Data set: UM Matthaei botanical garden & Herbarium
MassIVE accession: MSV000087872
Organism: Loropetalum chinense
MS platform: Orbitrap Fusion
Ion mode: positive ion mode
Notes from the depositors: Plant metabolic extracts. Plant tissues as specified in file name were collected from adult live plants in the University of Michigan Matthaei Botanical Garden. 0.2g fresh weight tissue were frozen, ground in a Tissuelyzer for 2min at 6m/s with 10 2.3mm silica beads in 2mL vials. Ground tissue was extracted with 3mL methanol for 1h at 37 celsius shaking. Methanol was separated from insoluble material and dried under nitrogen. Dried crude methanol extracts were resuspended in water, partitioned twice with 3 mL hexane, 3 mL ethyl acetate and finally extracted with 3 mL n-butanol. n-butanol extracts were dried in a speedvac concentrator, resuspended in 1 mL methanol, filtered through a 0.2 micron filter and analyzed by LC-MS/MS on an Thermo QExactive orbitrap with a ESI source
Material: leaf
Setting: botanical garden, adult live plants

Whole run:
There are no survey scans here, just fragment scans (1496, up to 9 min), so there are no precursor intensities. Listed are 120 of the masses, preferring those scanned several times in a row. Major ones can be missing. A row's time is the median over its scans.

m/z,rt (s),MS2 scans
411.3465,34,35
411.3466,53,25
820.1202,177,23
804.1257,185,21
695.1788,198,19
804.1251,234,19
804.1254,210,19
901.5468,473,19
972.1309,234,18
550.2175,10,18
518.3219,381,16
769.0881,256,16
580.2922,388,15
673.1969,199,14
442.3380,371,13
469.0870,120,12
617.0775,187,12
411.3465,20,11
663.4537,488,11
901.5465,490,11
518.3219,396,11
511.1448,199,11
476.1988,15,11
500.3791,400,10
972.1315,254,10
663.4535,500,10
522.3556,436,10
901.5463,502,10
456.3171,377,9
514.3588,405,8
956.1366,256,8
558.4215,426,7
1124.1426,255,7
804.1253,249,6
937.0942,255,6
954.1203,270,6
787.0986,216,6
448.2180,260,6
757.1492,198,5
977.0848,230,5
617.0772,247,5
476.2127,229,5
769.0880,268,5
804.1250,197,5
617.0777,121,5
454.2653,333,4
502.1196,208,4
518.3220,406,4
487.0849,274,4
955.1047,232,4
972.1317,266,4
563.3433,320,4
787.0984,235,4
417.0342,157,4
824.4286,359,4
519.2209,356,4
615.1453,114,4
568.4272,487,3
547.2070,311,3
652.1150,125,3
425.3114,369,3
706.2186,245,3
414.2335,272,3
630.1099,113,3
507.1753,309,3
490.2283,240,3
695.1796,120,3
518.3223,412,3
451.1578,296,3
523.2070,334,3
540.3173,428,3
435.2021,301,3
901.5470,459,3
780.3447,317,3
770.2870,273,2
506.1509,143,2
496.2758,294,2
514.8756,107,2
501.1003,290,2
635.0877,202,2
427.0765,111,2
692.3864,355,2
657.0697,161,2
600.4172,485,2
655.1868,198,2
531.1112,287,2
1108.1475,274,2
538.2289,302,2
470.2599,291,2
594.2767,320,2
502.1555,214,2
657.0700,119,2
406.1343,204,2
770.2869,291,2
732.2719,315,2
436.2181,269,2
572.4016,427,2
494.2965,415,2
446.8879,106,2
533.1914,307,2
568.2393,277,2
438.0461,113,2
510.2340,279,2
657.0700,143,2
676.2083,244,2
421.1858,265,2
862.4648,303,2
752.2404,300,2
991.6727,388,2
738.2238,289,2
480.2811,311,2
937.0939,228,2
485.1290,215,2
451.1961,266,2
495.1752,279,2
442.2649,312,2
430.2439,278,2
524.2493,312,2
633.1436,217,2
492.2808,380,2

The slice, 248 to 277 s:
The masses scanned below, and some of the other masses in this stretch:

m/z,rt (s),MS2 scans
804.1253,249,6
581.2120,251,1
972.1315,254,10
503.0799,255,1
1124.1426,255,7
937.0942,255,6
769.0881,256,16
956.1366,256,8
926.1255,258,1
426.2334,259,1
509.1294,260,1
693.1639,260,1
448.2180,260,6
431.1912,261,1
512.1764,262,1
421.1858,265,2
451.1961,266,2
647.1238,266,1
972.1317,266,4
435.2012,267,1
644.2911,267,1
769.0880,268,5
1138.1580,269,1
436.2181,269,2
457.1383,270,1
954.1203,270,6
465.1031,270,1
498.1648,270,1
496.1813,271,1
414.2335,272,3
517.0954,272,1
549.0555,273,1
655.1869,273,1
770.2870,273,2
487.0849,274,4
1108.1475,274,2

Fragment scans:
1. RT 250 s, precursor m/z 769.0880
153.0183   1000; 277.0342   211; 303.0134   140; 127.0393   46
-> Ion formula C34H25O21+; adduct and structure open. Likely class: Tannins.

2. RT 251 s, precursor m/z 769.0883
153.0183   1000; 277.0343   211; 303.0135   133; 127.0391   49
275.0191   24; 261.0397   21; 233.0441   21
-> Peaks explained: 277.0343 C13H9O7+, 153.0183 C7H5O4+, 127.0391 C6H7O3+. Ion formula C34H25O21+; adduct and structure open.

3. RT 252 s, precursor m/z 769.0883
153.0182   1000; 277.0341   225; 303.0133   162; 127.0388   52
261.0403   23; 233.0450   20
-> Assigned product ions: 277.0341 C13H9O7+, 153.0182 C7H5O4+, 127.0388 C6H7O3+. Ion formula C34H25O21+; adduct and structure open.

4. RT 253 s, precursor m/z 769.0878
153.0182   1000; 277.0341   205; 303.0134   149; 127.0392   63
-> Assigned ions: 277.0341 C13H9O7+, 153.0182 C7H5O4+, 127.0392 C6H7O3+. Ion formula C34H25O21+; adduct and structure open. Likely class: Tannins.

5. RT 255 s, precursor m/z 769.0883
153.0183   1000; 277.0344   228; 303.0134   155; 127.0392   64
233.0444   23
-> Assigned product ions: 277.0344 C13H9O7+, 153.0183 C7H5O4+. Ion formula C34H25O21+; adduct and structure open.

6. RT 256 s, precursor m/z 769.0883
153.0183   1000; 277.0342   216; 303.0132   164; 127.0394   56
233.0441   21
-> Assigned product ions: 277.0342 C13H9O7+, 153.0183 C7H5O4+, 127.0394 C6H7O3+. Ion formula C34H25O21+; adduct and structure open. Likely class: Tannins.

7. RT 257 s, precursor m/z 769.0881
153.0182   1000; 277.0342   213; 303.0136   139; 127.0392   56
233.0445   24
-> Peaks explained: 277.0342 C13H9O7+, 153.0182 C7H5O4+, 127.0392 C6H7O3+. Ion formula C34H25O21+; adduct and structure open.

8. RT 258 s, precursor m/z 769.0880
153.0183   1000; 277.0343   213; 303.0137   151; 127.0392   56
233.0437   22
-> Fragments: 277.0343 C13H9O7+, 153.0183 C7H5O4+. Ion formula C34H25O21+; adduct and structure open.

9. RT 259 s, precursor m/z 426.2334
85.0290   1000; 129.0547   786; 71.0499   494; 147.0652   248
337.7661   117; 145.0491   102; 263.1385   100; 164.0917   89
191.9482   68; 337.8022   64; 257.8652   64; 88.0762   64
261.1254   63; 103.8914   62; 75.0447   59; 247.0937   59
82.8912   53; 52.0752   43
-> Fragment formulas: 129.0547 C6H9O3+, 85.0290 C4H5O2+, 71.0499 C4H7O+. Ion C18H36NO10+, likely [M+NH4]+ of C18H32O10; structure open. Likely class: Fatty Acyls.
Possible structures for C18H32O10 [M+NH4]+ (probability): CCC=CCCOC1OC(COC2OC(C)C(O)C(O)C2O)C(O)C(O)C1O (16%); none of these (84%)

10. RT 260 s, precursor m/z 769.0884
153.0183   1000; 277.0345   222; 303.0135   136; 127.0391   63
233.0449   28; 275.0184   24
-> Peaks explained: 277.0345 C13H9O7+, 153.0183 C7H5O4+, 127.0391 C6H7O3+. Ion formula C34H25O21+; adduct and structure open. Likely class: Tannins.

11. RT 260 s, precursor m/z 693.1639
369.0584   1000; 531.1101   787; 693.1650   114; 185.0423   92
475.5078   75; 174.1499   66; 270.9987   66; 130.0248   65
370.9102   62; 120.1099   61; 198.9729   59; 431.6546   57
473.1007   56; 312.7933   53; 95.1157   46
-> Fragments: 531.1101 C23H24NaO13+, 369.0584 C17H14NaO8+. Ion formula C29H34NaO18+; adduct and structure open.

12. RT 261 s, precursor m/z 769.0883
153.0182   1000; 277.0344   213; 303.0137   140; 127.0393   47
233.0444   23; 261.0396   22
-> Ion formula C34H25O21+; adduct and structure open.

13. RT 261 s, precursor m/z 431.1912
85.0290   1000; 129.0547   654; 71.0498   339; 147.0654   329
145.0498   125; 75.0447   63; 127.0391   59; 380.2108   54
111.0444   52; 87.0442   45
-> Assigned ions: 147.0654 C6H11O4+, 145.0498 C6H9O4+, 129.0547 C6H9O3+, 85.0290 C4H5O2+, 75.0447 C3H7O2+, 71.0498 C4H7O+. Tentatively CC1OC(OC2C(OCCc3ccccc3)OC(CO)C(O)C2O)C(O)C(O)C1O or a related isomer (C20H30O10, [M+H]+).
Possible structures for C20H30O10 [M+H]+ (probability): CC1OC(OC2C(OCCc3ccccc3)OC(CO)C(O)C2O)C(O)C(O)C1O (6%); 2-Phenylethyl D-rutinoside, CC1OC(OCC2OC(OCCc3ccccc3)C(O)C(O)C2O)C(O)C(O)C1O (4%); none of these (90%)

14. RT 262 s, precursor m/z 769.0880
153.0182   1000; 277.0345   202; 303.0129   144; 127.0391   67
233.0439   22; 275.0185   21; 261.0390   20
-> Fragments: 277.0345 C13H9O7+, 153.0182 C7H5O4+, 127.0391 C6H7O3+. Ion formula C34H25O21+; adduct and structure open.

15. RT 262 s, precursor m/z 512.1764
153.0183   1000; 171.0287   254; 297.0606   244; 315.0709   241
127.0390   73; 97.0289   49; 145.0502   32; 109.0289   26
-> Peaks explained: 171.0287 C7H7O5+, 153.0183 C7H5O4+. Ion formula C23H30NO12+; adduct and structure open.

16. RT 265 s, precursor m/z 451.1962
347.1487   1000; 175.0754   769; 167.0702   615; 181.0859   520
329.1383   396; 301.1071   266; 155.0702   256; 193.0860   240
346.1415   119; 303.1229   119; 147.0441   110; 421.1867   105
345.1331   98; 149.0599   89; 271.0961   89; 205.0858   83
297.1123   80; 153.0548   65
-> Assigned product ions: 347.1487 C19H23O6+, 329.1383 C19H21O5+, 301.1071 C17H17O5+, 181.0859 C10H13O3+, 175.0754 C11H11O2+, 167.0702 C9H11O3+. Ion C23H31O9+, likely [M+H]+ of C23H30O9; structure open.

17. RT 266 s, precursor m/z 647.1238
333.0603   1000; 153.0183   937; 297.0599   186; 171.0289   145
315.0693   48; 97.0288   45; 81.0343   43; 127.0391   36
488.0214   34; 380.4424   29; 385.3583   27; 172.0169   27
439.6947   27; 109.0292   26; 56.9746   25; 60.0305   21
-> Assigned product ions: 333.0603 C16H13O8+, 171.0289 C7H7O5+, 153.0183 C7H5O4+, 97.0288 C5H5O2+. Ion C29H27O17+, likely [M+H]+ of C29H26O17; structure open. Likely class: Flavonoids.

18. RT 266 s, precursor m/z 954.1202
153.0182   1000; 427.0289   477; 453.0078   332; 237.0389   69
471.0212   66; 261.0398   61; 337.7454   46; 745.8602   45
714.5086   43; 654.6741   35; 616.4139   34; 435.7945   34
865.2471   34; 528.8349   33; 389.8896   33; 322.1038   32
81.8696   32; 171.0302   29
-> Peaks explained: 427.0289 C20H11O11+, 237.0389 C11H9O6+, 153.0182 C7H5O4+. Ion formula probably C41H32NO26+.
Possible structures for C41H28O26 [M+NH4]+ (probability): O=C(OC1C(O)OC2COC(=O)c3cc4c(c(O)c3-c3c(cc(O)c(O)c3O)C(=O)OC2C1OC(=O)c1cc(O)c(O)c(O)c1)OC(=O)c1cc(O)c(O)c(O)c1O4)c1cc(O)c(O)c(O)c1 (in silico) (12%); none of these (88%)

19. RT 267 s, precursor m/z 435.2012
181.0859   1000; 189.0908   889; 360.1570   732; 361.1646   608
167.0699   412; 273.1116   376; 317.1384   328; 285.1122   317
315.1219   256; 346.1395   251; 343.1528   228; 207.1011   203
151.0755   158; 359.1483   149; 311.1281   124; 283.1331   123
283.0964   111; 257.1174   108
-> Fragments: 361.1646 C20H25O6+, 317.1384 C18H21O5+, 273.1116 C16H17O4+, 189.0908 C12H13O2+, 181.0859 C10H13O3+, 167.0699 C9H11O3+. Ion formula C23H31O8+; adduct and structure open.

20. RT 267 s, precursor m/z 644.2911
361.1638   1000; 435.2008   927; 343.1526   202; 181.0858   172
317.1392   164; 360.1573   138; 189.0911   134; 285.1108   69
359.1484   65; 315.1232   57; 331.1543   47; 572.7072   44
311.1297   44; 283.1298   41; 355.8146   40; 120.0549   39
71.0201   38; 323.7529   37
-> Assigned ions: 435.2008 C23H31O8+, 359.1484 C20H23O6+, 317.1392 C18H21O5+, 315.1232 C18H19O5+, 189.0911 C12H13O2+, 181.0858 C10H13O3+. Ion C30H46NO14+, likely [M+NH4]+ of C30H42O14; structure open.
Possible structures for C30H42O14 [M+NH4]+ (probability): COc1cc(C2Oc3c(OC)cc(CCCO)cc3C2COC2OC(CO)C(O)C(O)C2O)cc(OC)c1OC(CO)CO (34%); none of these (66%)

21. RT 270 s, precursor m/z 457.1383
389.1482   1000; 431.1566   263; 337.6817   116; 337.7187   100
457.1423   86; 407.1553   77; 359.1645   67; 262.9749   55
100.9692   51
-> Ranked ion formulas (unconfirmed): C21H30ClN2O3S2+ 0.09.

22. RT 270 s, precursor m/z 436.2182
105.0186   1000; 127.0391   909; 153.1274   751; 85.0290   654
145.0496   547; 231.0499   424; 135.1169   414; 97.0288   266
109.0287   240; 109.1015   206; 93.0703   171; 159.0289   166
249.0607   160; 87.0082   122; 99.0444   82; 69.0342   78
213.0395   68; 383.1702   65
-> Fragment formulas: 127.0391 C6H7O3+, 105.0186 C3H5O4+. Ion C19H34NO10+, likely [M+NH4]+ of C19H30O10; structure open.
Possible structures for C19H30O10 [M+NH4]+ (probability): CC(C)C1=CC(OC2OC(COC(=O)CC(=O)O)C(O)C(O)C2O)C(C)(O)CC1 (10%); CC(C)C1=C(OC2OC(COC(=O)CC(=O)O)C(O)C(O)C2O)CC(C)(O)CC1 (4%); none of these (86%)

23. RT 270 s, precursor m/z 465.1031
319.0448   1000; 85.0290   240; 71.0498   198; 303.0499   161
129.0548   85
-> Neutral losses: C6H10O4 (an anhydro-deoxyhexose) to 319.0448. [M+H]+, C21H20O12, CC1OC(Oc2c(-c3cc(O)c(O)c(O)c3)oc3cc(O)cc(O)c3c2=O)C(O)C(O)C1O, Myricitrin [level 2] Regioisomers cannot be ruled out by MS2.

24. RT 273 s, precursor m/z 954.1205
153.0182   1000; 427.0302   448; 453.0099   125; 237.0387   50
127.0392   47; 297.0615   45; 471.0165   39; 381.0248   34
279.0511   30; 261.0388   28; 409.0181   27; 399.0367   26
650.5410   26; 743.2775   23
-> Fragment formulas: 427.0302 C20H11O11+, 237.0387 C11H9O6+, 153.0182 C7H5O4+. Ion formula probably C41H32NO26+.
Possible structures for C41H28O26 [M+NH4]+ (probability): O=C(OC1C(O)OC2COC(=O)c3cc4c(c(O)c3-c3c(cc(O)c(O)c3O)C(=O)OC2C1OC(=O)c1cc(O)c(O)c(O)c1)OC(=O)c1cc(O)c(O)c(O)c1O4)c1cc(O)c(O)c(O)c1 (in silico) (12%); none of these (88%)

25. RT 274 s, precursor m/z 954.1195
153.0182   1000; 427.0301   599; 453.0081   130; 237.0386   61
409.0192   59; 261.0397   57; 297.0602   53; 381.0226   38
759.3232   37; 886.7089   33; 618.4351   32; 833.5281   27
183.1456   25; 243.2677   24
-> Assigned product ions: 427.0301 C20H11O11+, 297.0602 C13H13O8+, 261.0397 C13H9O6+, 153.0182 C7H5O4+. Ion formula probably C41H32NO26+.
Possible structures for C41H28O26 [M+NH4]+ (probability): O=C(OC1C(O)OC2COC(=O)c3cc4c(c(O)c3-c3c(cc(O)c(O)c3O)C(=O)OC2C1OC(=O)c1cc(O)c(O)c(O)c1)OC(=O)c1cc(O)c(O)c(O)c1O4)c1cc(O)c(O)c(O)c1 (in silico) (12%); none of these (88%)

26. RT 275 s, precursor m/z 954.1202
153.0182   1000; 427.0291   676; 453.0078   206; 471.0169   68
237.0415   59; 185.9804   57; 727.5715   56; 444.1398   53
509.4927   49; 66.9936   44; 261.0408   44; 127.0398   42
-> Fragment formulas: 444.1398 C33H18NO+, 427.0291 C20H11O11+, 153.0182 C7H5O4+. Ion formula probably C41H32NO26+.
Possible structures for C41H28O26 [M+NH4]+ (probability): O=C(OC1C(O)OC2COC(=O)c3cc4c(c(O)c3-c3c(cc(O)c(O)c3O)C(=O)OC2C1OC(=O)c1cc(O)c(O)c(O)c1)OC(=O)c1cc(O)c(O)c(O)c1O4)c1cc(O)c(O)c(O)c1 (in silico) (12%); none of these (88%)

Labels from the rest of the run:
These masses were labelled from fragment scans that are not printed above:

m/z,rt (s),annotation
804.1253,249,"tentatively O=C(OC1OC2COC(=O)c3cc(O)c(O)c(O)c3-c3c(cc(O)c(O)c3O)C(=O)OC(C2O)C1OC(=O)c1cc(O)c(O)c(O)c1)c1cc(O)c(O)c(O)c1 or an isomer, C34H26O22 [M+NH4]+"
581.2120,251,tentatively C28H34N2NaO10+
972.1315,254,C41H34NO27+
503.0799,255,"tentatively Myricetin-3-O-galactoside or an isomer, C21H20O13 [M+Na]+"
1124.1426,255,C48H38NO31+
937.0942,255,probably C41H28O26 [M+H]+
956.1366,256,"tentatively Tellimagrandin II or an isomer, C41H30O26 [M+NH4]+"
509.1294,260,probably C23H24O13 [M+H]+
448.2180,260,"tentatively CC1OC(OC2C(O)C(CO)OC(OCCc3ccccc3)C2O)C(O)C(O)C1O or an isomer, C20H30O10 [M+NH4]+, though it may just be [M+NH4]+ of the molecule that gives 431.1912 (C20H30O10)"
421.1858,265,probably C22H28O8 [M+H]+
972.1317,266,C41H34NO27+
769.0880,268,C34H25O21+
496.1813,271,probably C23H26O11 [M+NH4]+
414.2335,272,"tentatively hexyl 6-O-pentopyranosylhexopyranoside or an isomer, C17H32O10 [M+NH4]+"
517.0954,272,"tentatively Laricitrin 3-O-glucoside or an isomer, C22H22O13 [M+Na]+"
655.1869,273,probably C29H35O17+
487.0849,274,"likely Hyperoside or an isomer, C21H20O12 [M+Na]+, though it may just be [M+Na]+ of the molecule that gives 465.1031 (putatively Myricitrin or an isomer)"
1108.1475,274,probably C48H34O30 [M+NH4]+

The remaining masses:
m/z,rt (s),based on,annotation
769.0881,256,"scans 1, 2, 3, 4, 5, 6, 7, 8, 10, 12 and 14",C34H25O21+
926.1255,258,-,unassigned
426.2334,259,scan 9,probably C18H32O10 [M+NH4]+
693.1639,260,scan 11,C29H34NaO18+
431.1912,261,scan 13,"tentatively CC1OC(OC2C(OCCc3ccccc3)OC(CO)C(O)C2O)C(O)C(O)C1O or an isomer, C20H30O10 [M+H]+"
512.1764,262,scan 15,C23H30NO12+
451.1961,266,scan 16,probably C23H30O9 [M+H]+
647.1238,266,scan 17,probably C29H26O17 [M+H]+
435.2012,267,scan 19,C23H31O8+
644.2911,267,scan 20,probably C30H42O14 [M+NH4]+
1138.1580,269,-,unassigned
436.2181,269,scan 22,probably C19H30O10 [M+NH4]+
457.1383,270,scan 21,unassigned
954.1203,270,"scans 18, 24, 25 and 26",tentatively C41H32NO26+
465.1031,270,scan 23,"putatively Myricitrin or an isomer, C21H20O12 [M+H]+"
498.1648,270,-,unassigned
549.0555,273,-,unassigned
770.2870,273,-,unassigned